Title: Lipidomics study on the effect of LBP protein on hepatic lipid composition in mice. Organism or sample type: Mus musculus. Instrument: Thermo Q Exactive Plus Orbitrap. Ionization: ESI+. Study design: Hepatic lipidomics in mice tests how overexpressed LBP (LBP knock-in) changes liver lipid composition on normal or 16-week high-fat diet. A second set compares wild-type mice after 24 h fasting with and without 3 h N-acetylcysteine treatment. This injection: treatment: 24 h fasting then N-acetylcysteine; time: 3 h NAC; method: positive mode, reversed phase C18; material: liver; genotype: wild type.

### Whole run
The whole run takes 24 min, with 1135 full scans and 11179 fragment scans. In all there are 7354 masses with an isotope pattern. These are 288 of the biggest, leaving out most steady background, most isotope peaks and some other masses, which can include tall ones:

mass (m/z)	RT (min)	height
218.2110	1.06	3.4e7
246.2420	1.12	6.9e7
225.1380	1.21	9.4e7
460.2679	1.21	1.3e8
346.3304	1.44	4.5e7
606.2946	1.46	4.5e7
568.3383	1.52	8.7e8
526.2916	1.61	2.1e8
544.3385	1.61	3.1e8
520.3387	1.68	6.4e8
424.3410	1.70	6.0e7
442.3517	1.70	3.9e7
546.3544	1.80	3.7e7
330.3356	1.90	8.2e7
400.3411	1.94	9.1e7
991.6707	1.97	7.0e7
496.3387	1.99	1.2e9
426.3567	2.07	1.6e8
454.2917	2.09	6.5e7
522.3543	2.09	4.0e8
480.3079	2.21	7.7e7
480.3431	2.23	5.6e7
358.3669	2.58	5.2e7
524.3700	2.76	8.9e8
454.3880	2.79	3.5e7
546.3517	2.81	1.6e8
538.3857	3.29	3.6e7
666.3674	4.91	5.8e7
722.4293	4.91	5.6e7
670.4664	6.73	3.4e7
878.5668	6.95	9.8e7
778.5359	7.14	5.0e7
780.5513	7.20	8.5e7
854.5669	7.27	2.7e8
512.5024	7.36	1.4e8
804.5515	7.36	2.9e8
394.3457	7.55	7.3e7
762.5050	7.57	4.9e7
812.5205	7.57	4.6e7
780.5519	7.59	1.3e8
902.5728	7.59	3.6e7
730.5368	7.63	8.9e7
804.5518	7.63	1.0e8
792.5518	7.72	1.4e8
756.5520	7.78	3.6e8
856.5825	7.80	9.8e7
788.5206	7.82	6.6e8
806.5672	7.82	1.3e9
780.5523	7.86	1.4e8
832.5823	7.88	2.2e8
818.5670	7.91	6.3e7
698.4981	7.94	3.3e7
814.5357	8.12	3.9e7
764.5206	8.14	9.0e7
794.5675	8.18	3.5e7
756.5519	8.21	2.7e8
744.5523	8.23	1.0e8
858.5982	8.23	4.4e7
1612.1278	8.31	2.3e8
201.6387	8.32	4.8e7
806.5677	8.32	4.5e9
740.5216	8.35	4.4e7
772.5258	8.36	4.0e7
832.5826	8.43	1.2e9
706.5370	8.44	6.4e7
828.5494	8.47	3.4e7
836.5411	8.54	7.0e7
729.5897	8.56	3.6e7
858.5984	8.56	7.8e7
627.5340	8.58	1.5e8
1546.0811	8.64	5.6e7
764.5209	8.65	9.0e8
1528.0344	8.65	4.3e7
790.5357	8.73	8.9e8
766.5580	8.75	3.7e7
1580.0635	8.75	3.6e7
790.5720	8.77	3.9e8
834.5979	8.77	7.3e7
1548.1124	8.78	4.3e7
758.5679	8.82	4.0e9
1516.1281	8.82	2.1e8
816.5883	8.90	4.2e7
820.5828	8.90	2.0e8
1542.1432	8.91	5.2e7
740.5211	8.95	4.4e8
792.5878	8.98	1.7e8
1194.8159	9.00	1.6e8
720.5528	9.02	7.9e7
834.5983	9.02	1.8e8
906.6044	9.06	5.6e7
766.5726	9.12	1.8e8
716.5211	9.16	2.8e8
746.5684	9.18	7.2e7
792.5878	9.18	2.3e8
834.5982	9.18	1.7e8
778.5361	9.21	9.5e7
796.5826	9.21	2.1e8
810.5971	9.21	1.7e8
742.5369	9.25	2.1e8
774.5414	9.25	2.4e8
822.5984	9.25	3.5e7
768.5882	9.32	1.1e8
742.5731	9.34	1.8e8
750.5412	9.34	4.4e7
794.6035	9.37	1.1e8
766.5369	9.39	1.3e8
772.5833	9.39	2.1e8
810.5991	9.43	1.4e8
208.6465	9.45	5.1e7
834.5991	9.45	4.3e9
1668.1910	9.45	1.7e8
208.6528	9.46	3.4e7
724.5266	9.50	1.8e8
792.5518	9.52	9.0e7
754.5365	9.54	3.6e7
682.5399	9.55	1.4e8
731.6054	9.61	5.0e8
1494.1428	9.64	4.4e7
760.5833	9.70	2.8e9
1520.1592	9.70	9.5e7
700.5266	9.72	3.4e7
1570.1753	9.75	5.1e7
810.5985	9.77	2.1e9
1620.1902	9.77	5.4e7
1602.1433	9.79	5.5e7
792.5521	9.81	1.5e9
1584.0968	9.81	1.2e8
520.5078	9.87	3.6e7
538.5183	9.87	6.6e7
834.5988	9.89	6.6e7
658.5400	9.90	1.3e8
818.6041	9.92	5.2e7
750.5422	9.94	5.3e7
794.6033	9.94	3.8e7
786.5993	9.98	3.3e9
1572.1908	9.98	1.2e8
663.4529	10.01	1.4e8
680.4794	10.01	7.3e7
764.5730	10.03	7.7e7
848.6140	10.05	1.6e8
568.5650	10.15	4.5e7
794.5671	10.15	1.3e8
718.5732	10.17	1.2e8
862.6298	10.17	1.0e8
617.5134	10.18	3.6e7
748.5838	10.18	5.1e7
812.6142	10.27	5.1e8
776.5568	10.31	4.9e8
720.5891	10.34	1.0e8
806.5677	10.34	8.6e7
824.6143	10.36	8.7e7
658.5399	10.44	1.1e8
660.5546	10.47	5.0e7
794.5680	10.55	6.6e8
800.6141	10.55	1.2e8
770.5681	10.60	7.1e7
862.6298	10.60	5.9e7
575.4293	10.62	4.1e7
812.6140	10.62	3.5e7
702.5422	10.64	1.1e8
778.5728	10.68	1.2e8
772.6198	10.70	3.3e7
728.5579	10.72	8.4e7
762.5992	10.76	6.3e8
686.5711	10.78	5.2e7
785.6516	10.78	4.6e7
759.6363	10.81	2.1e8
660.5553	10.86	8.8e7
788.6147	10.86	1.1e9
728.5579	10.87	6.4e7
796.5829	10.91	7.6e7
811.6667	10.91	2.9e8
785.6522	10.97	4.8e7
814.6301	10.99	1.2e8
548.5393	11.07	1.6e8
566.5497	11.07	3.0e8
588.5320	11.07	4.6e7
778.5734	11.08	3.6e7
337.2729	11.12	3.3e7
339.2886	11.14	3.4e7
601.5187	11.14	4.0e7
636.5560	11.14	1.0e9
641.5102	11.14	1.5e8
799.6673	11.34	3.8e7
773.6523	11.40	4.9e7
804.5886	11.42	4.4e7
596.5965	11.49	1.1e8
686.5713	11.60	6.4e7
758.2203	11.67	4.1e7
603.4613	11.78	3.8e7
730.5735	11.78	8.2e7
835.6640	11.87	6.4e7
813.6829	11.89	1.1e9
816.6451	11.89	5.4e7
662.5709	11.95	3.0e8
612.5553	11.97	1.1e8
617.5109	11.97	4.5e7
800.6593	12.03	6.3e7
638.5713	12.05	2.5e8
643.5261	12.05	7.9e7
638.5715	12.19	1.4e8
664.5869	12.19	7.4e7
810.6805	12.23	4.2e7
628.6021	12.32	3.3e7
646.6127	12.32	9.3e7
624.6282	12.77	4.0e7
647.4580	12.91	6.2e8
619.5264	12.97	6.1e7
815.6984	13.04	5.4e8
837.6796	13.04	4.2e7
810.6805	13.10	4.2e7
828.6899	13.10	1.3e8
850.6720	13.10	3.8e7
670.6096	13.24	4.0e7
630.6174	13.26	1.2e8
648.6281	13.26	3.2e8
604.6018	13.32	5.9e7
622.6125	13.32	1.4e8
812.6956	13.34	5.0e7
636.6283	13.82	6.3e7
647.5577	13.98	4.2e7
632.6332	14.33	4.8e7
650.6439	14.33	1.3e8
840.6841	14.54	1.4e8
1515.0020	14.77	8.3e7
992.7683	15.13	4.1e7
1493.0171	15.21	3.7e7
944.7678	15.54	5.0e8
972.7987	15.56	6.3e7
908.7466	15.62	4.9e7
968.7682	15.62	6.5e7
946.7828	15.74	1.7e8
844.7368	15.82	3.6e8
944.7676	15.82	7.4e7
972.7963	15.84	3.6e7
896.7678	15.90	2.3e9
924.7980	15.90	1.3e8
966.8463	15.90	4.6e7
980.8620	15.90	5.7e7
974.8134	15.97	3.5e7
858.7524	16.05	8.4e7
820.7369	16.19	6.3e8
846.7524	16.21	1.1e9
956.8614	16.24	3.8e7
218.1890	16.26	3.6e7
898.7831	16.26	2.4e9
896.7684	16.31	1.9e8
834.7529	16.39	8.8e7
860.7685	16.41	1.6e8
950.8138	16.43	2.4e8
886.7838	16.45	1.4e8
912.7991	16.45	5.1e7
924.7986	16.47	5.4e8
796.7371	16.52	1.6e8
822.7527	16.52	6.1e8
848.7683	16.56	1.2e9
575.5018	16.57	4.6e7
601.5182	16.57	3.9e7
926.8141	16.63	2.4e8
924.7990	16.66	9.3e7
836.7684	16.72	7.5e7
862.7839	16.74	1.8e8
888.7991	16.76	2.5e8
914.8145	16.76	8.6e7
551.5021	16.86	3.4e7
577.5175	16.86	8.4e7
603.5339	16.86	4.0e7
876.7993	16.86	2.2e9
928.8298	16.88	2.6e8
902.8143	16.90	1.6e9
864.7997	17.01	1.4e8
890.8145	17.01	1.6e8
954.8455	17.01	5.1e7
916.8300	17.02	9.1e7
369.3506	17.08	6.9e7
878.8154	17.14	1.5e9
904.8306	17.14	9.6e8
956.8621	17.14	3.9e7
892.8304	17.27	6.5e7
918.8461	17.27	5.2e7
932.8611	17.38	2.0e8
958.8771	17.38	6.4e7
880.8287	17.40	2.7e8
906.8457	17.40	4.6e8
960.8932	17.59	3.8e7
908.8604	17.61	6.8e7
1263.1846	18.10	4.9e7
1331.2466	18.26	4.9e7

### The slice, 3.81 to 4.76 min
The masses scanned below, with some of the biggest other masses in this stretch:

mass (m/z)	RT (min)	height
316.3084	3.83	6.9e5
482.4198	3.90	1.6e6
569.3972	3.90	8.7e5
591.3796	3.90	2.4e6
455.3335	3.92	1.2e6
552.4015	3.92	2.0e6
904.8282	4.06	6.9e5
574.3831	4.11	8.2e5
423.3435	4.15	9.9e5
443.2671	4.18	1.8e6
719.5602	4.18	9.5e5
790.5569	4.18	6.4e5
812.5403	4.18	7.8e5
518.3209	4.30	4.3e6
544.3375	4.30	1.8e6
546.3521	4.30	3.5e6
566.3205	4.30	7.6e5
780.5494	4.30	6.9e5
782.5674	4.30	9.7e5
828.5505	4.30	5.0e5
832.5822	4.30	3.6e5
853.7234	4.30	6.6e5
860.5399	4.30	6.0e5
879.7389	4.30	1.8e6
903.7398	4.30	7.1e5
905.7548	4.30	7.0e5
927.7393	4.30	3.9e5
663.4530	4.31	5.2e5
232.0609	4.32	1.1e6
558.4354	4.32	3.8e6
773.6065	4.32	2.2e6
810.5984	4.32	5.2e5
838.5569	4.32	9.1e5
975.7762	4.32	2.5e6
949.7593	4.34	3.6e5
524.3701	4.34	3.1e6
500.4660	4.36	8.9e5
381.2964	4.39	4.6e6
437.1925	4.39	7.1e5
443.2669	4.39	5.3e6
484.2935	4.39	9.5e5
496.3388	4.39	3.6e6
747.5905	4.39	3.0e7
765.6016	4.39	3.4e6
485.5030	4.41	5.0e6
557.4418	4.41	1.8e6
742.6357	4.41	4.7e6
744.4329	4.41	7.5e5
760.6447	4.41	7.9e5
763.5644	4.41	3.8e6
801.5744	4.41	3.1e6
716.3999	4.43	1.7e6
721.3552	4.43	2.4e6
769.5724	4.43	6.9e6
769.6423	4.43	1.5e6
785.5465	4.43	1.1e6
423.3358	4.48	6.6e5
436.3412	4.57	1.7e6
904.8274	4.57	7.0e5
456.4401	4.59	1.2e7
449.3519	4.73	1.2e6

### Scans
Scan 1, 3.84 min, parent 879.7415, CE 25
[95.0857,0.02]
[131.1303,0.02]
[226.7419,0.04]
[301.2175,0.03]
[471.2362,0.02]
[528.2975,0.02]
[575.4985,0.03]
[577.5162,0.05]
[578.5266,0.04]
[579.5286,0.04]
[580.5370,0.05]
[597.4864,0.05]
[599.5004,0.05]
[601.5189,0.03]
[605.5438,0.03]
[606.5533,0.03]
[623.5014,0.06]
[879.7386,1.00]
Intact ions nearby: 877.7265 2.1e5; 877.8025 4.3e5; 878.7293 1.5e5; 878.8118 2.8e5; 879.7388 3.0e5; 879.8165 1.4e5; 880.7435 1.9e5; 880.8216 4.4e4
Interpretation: Likely formula C55H100O6 ([M+Na]+, ion C55H100NaO6+). Class: Glycerolipids. A better scan would help confirm this.
Annotated peaks:
- m/z 879.7386 precursor
- m/z 623.5014 C39H68NaO4+
- m/z 599.5004 C37H68NaO4+
- m/z 577.5162 C35H70NaO4+
- m/z 301.2175 C20H29O2+
- m/z 95.0857 C7H11+

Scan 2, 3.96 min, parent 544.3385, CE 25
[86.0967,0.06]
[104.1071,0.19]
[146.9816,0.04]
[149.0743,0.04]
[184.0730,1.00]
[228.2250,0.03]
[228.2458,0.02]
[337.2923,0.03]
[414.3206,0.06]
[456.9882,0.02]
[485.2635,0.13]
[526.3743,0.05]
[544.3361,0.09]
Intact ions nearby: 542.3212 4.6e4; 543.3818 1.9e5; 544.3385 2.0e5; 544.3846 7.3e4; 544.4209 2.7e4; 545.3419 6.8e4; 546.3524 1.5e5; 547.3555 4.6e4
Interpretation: Probably LPC 20:4, C28H50NO7P, as [M+H]+.
Annotated peaks:
- m/z 544.3361 precursor
- m/z 184.0730 C5H15NO4P+
- m/z 104.1071 C5H14NO+
- m/z 86.0967 C5H12N+

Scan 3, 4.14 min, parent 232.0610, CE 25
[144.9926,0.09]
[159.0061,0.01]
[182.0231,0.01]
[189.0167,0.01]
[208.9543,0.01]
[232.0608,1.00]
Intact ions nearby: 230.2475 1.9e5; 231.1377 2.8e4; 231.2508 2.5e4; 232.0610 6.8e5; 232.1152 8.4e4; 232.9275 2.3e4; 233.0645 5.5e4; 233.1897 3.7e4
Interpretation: 3[N-Morpholino]propane sulfonic acid, O=S(=O)(O)CCCN1CCOCC1 or a close isomer (C7H15NO4S, [M+Na]+).
Candidates for C7H15NO4S [M+Na]+, with the chance of each:
- 3[N-Morpholino]propane sulfonic acid, O=S(=O)(O)CCCN1CCOCC1, p=0.49
- none of these, p=0.51
Annotated peaks:
- m/z 232.0608 precursor
- m/z 144.9926 C3H6NaO3S+ (loss of C4H9NO)

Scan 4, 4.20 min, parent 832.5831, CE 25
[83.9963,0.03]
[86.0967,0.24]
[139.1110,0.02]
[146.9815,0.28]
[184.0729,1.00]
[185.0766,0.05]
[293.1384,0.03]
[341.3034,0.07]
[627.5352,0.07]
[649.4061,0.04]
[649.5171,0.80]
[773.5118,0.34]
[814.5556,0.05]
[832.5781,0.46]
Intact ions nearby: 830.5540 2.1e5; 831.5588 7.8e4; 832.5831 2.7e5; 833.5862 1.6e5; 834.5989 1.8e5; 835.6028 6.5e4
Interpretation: The ion is C46H84NNaO8P+.
Annotated peaks:
- m/z 832.5781 precursor
- m/z 773.5118 C43H75NaO8P+ (loss of C3H9N)
- m/z 146.9815 C2H5NaO4P+
- m/z 86.0967 C5H12N+

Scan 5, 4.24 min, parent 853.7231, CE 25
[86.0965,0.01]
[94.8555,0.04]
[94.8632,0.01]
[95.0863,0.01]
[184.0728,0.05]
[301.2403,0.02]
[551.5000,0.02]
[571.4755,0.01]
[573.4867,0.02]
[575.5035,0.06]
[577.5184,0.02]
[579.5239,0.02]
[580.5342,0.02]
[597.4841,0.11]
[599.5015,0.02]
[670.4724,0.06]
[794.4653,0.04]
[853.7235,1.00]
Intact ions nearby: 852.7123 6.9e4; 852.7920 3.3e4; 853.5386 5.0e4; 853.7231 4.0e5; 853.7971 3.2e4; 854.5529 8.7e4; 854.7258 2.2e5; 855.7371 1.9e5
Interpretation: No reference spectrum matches. No confident formula. Low-mass fragments fit 95.0863 C7H11+, 86.0965 C5H12N+.

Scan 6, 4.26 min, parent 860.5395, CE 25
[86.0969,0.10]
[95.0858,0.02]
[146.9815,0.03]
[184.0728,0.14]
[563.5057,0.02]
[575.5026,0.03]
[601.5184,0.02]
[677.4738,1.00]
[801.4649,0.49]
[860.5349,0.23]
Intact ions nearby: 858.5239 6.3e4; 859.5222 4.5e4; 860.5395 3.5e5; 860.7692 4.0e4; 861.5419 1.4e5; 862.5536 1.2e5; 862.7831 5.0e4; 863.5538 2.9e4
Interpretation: Probably PC 38:6;O2, C46H80NO10P, as [M+Na]+.
Annotated peaks:
- m/z 860.5349 precursor
- m/z 86.0969 C5H12N+

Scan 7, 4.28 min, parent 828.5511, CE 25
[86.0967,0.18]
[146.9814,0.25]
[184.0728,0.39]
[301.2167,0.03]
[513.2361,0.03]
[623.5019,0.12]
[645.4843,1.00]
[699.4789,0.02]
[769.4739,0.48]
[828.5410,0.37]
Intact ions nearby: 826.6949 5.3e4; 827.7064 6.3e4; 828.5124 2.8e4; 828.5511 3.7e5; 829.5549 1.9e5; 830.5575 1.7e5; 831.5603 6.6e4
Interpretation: Tentatively the lipid PC 38:6 (C46H80NO8P, [M+Na]+).
Annotated peaks:
- m/z 146.9814 C2H5NaO4P+
- m/z 86.0967 C5H12N+

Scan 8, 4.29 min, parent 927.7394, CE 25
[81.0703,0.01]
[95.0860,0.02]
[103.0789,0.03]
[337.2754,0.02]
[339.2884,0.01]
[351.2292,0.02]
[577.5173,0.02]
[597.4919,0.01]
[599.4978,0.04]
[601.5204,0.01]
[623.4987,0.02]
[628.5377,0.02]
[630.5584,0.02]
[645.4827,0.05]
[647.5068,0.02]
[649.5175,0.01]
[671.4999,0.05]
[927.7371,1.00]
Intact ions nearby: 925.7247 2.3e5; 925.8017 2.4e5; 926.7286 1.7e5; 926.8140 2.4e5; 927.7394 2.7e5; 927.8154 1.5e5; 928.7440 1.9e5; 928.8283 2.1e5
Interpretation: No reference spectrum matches. No confident formula. Low-mass fragments fit 95.0860 C7H11+, 81.0703 C6H9+.

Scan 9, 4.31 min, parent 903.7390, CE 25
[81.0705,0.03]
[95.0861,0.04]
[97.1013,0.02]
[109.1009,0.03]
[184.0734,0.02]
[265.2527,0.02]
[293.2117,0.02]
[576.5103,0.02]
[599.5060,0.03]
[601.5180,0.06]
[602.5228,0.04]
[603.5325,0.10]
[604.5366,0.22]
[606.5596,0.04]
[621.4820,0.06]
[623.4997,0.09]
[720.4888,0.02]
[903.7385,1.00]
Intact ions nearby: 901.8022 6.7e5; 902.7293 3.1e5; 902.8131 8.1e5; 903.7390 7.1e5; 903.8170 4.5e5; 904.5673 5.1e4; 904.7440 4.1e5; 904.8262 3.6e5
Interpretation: The ion is C57H100NaO6+. Class: Glycerolipids.
Annotated peaks:
- m/z 903.7385 precursor
- m/z 623.4997 C39H68NaO4+
- m/z 603.5325 C37H72NaO4+
- m/z 599.5060 C39H67O4+
- m/z 293.2117 C18H29O3+
- m/z 265.2527 C18H33O+
- m/z 109.1009 C8H13+
- m/z 97.1013 C7H13+
- m/z 95.0861 C7H11+
- m/z 81.0705 C6H9+

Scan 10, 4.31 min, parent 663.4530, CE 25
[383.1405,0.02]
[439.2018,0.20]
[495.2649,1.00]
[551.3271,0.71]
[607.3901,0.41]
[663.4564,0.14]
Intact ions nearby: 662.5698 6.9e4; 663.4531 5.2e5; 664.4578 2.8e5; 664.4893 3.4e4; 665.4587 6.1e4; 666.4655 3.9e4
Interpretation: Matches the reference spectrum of Tris(2,4-di-tert-butylphenyl)phosphate. Formula C42H63O4P, ion [M+H]+, structure CC(C)(C)c1ccc(OP(=O)(Oc2ccc(C(C)(C)C)cc2C(C)(C)C)Oc2ccc(C(C)(C)C)cc2C(C)(C)C)c(C(C)(C)C)c1.
Annotated peaks:
- m/z 663.4564 precursor
- m/z 607.3901 C38H56O4P+ (loss of C4H8)
- m/z 551.3271 C34H48O4P+
- m/z 495.2649 C30H40O4P+
- m/z 383.1405 C22H24O4P+

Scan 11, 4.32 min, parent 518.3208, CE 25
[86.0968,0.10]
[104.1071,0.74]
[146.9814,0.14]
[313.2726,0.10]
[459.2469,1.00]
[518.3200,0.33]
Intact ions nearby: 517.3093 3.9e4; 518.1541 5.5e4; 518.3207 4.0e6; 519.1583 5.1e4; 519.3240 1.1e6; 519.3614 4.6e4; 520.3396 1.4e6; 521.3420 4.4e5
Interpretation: [M+Na]+ of LPC 16:0, C24H50NO7P; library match, given at the level the spectrum supports. Branching and the place of the chain on the backbone are not determined.
Annotated peaks:
- m/z 518.3200 precursor
- m/z 146.9814 C2H5NaO4P+
- m/z 104.1071 C5H14NO+
- m/z 86.0968 C5H12N+

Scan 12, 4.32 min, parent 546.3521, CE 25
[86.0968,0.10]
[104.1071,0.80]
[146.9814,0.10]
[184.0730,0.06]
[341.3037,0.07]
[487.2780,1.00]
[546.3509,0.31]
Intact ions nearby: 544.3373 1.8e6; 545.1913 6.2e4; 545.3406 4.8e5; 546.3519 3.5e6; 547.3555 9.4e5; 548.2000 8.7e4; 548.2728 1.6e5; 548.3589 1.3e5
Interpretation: [M+Na]+ of LPC 18:0, C26H54NO7P; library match, given at the level the spectrum supports.
Annotated peaks:
- m/z 546.3509 precursor
- m/z 146.9814 C2H5NaO4P+
- m/z 104.1071 C5H14NO+
- m/z 86.0968 C5H12N+

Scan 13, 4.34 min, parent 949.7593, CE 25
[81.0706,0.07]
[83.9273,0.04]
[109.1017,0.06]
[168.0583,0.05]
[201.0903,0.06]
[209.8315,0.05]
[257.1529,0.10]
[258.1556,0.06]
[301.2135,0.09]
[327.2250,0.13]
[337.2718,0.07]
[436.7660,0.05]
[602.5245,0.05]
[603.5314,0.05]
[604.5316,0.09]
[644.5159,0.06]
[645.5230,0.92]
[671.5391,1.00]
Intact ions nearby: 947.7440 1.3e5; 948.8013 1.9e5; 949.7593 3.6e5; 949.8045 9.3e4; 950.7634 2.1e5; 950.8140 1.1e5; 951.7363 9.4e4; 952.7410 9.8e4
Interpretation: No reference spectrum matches. No confident formula. Low-mass fragments fit 109.1017 C8H13+, 81.0706 C6H9+.

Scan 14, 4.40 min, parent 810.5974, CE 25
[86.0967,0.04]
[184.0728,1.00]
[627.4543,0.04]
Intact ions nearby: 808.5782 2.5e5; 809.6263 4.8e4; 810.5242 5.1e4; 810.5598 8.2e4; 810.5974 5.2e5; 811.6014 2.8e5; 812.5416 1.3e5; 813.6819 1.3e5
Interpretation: [M+H]+ of PC 38:4, C46H84NO8P (rule-based lipid annotation).
Annotated peaks:
- m/z 184.0728 C5H15NO4P+

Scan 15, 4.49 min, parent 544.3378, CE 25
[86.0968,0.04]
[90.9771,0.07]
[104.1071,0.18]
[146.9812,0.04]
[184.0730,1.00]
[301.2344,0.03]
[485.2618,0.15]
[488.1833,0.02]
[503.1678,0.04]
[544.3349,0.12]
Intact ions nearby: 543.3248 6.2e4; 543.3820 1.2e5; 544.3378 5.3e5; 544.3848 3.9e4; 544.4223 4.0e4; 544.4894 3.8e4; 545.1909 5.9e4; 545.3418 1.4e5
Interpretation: Best ion formula, uncertain: C26H52NNaO7P+. Class: Glycerophospholipids.
Annotated peaks:
- m/z 544.3349 precursor
- m/z 104.1071 C5H14NO+
- m/z 86.0968 C5H12N+

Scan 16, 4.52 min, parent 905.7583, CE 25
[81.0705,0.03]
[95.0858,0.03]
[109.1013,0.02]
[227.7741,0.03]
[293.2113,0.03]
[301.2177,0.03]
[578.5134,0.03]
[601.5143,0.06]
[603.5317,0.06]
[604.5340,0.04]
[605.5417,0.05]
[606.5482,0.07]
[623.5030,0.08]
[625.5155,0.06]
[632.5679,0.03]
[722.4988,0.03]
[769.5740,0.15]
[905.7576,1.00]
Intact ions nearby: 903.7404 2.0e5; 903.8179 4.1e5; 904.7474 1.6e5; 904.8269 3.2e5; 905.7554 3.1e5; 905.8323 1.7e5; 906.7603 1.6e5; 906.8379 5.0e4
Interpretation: Best ion formula, uncertain: C59H101O6+.

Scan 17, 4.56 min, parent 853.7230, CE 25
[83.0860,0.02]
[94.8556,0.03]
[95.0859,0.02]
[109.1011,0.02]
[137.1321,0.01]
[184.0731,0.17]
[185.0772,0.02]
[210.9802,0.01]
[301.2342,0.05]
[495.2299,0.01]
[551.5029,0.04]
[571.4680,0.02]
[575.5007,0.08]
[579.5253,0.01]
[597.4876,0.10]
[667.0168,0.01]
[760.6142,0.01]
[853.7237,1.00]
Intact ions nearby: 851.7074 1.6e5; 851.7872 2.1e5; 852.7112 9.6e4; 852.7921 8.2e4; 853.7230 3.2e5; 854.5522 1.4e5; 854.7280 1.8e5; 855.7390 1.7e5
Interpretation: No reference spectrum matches. No confident formula. Low-mass fragments fit 137.1321 C10H17+, 109.1011 C8H13+, 95.0859 C7H11+, 83.0860 C6H11+.

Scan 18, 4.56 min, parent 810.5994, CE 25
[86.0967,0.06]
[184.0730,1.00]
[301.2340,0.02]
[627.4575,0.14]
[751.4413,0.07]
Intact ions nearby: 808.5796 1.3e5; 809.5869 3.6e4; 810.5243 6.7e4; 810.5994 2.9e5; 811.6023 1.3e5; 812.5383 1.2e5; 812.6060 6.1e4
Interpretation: Fragments are those of a phosphatidylcholine. Mass fits PC 38:4, C46H84NO8P, as [M+H]+. Only the total of carbons and double bonds is known.
Annotated peaks:
- m/z 184.0730 C5H15NO4P+
- m/z 86.0967 C5H12N+

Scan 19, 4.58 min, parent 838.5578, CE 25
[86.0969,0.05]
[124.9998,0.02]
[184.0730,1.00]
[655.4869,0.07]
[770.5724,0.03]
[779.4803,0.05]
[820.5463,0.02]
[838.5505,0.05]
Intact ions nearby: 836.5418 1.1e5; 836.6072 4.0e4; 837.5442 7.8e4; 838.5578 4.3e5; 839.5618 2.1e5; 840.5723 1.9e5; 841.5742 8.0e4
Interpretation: This mass peaks at the same time as that of scan 6, and together they fit one molecule, C46H80NO10P, as [M+Na]+ there and [M+H]+ here. So this ion is probably C46H81NO10P+.
Annotated peaks:
- m/z 655.4869 C41H68O4P+
- m/z 184.0730 C5H15NO4P+
- m/z 86.0969 C5H12N+

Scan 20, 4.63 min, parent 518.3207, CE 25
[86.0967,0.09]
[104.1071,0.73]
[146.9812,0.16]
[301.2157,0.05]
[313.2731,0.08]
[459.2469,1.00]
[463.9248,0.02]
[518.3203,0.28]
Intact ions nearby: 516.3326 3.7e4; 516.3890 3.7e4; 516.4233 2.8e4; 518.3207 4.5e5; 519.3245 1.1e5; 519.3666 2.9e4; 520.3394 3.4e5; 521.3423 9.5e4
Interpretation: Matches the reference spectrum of LPC 16:0: C24H50NO7P, ion [M+Na]+.
Annotated peaks:
- m/z 518.3203 precursor
- m/z 313.2731 C19H37O3+
- m/z 146.9812 C2H5NaO4P+
- m/z 104.1071 C5H14NO+
- m/z 86.0967 C5H12N+

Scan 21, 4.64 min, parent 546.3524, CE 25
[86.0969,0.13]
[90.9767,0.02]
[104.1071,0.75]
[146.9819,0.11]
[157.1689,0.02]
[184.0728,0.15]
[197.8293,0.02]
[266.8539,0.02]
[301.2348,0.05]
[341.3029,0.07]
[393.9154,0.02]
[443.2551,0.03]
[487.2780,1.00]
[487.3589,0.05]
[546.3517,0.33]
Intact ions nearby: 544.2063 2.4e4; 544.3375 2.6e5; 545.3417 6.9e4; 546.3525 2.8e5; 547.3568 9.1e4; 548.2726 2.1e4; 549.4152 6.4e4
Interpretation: The ion is C26H54NNaO7P+. Class: Glycerophospholipids.
Annotated peaks:
- m/z 546.3517 precursor
- m/z 146.9819 C2H5NaO4P+
- m/z 104.1071 C5H14NO+
- m/z 86.0969 C5H12N+

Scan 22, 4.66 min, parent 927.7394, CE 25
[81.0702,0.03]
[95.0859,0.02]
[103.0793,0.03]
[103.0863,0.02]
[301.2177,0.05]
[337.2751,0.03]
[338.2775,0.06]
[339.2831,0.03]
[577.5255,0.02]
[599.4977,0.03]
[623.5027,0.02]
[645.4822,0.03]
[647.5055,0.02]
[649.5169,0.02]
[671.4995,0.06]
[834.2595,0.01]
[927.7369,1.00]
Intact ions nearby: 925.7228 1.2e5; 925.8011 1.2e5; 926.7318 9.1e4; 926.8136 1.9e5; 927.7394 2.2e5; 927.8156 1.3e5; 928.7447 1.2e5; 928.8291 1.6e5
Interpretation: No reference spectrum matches. No confident formula. Low-mass fragments fit 103.0863 C4H11N2O+, 95.0859 C7H11+, 81.0702 C6H9+.

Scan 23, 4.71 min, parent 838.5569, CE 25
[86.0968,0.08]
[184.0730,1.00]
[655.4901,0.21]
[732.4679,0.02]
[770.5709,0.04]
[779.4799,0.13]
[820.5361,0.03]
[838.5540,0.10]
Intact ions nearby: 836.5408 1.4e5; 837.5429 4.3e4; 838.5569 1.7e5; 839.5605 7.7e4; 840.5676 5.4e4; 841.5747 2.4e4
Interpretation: This mass peaks at the same time as that of scan 6, and the two masses fit one molecule, C46H80NO10P, as [M+Na]+ there and [M+H]+ here. So this ion is probably C46H81NO10P+.
Annotated peaks:
- m/z 838.5540 precursor
- m/z 655.4901 C34H72O9P+
- m/z 184.0730 C5H15NO4P+
- m/z 86.0968 C5H12N+

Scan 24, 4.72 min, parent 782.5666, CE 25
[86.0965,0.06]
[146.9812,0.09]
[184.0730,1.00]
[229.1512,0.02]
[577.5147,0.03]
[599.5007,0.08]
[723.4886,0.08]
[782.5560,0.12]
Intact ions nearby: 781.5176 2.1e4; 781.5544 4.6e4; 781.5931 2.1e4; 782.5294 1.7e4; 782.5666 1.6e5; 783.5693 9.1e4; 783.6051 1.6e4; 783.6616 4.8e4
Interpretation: The ion is C42H82NNaO8P+. Class: Glycerophospholipids.
Annotated peaks:
- m/z 599.5007 C37H68NaO4+
- m/z 146.9812 C2H5NaO4P+
- m/z 86.0965 C5H12N+

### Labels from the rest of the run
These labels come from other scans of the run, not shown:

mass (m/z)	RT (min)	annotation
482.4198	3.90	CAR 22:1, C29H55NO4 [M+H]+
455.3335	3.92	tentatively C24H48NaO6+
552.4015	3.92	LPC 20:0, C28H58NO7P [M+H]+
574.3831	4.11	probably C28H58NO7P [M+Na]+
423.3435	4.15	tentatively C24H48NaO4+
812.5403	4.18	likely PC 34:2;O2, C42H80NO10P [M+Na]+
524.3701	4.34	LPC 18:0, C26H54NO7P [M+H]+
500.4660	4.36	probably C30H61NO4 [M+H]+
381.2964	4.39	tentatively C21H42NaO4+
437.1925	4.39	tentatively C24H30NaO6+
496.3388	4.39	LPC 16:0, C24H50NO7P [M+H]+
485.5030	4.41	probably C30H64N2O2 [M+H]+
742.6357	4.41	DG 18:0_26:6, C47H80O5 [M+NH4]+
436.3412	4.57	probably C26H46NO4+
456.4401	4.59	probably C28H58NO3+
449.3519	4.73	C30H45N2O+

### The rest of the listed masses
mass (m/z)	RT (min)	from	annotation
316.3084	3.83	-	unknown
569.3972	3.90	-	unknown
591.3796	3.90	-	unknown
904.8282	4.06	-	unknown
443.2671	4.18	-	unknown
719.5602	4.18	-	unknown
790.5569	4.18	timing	probably [M+H]+ of the molecule that gives 812.5403 (likely PC 34:2;O2)
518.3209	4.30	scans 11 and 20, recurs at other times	putatively LPC 16:0, C24H50NO7P [M+Na]+ (perhaps background, or a peak's tail)
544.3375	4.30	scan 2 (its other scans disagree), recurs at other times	likely LPC 20:4, C28H50NO7P [M+H]+ (perhaps background, or a peak's tail)
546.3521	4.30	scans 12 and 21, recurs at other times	putatively LPC 18:0, C26H54NO7P [M+Na]+ (perhaps background, or a peak's tail)
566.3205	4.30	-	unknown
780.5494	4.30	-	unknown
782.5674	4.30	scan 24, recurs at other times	C42H82NNaO8P+ (perhaps background, or a peak's tail)
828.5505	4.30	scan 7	tentatively PC 38:6, C46H80NO8P [M+Na]+
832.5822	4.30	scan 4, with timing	probably [M+Na]+ of the molecule that gives 810.5984 (PC 38:4)
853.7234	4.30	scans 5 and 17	unknown
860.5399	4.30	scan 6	likely PC 38:6;O2, C46H80NO10P [M+Na]+
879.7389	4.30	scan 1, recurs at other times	probably C55H100O6 [M+Na]+ (perhaps background, or a peak's tail)
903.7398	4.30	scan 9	C57H100NaO6+
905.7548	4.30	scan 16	tentatively C59H101O6+
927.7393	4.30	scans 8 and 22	unknown
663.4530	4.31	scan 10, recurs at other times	putatively Tris(2,4-di-tert-butylphenyl)phosphate, C42H63O4P [M+H]+, usually a lab contaminant (perhaps background, or a peak's tail)
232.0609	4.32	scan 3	3[N-Morpholino]propane sulfonic acid or an isomer, C7H15NO4S [M+Na]+, usually a lab contaminant
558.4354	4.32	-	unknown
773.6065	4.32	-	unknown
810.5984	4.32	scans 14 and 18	PC 38:4, C46H84NO8P [M+H]+
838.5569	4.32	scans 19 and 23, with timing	probably [M+H]+ of the molecule that gives 860.5399 (likely PC 38:6;O2)
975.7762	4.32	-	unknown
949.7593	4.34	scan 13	unknown
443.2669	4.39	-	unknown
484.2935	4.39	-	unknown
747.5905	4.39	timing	probably [M+Na]+ of the molecule that gives 742.6357 (DG 18:0_26:6)
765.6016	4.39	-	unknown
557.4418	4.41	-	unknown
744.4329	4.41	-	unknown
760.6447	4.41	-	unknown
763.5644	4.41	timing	probably [M+K]+ of the molecule that gives 742.6357 (DG 18:0_26:6)
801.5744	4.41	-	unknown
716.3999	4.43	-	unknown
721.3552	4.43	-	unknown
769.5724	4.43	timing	probably [M+2Na-H]+ of the molecule that gives 742.6357 (DG 18:0_26:6)
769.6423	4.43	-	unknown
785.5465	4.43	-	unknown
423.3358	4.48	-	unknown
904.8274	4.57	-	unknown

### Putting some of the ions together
- At 4.18 min, 2 masses probably come from one molecule, likely PC 34:2;O2 (C42H80NO10P): 812.5403 [M+Na]+ and 790.5569 [M+H]+.
- At 4.30 min, 2 masses probably come from one molecule, likely PC 38:6;O2 (C46H80NO10P): 860.5399 [M+Na]+ and 838.5569 [M+H]+.
- At 4.32 min, 2 masses probably come from one molecule, PC 38:4 (C46H84NO8P): 810.5984 [M+H]+ and 832.5822 [M+Na]+.
- At 4.41 min, 4 masses probably come from one molecule, DG 18:0_26:6 (C47H80O5): 742.6357 [M+NH4]+, 747.5905 [M+Na]+, 763.5644 [M+K]+ and 769.5724 [M+2Na-H]+.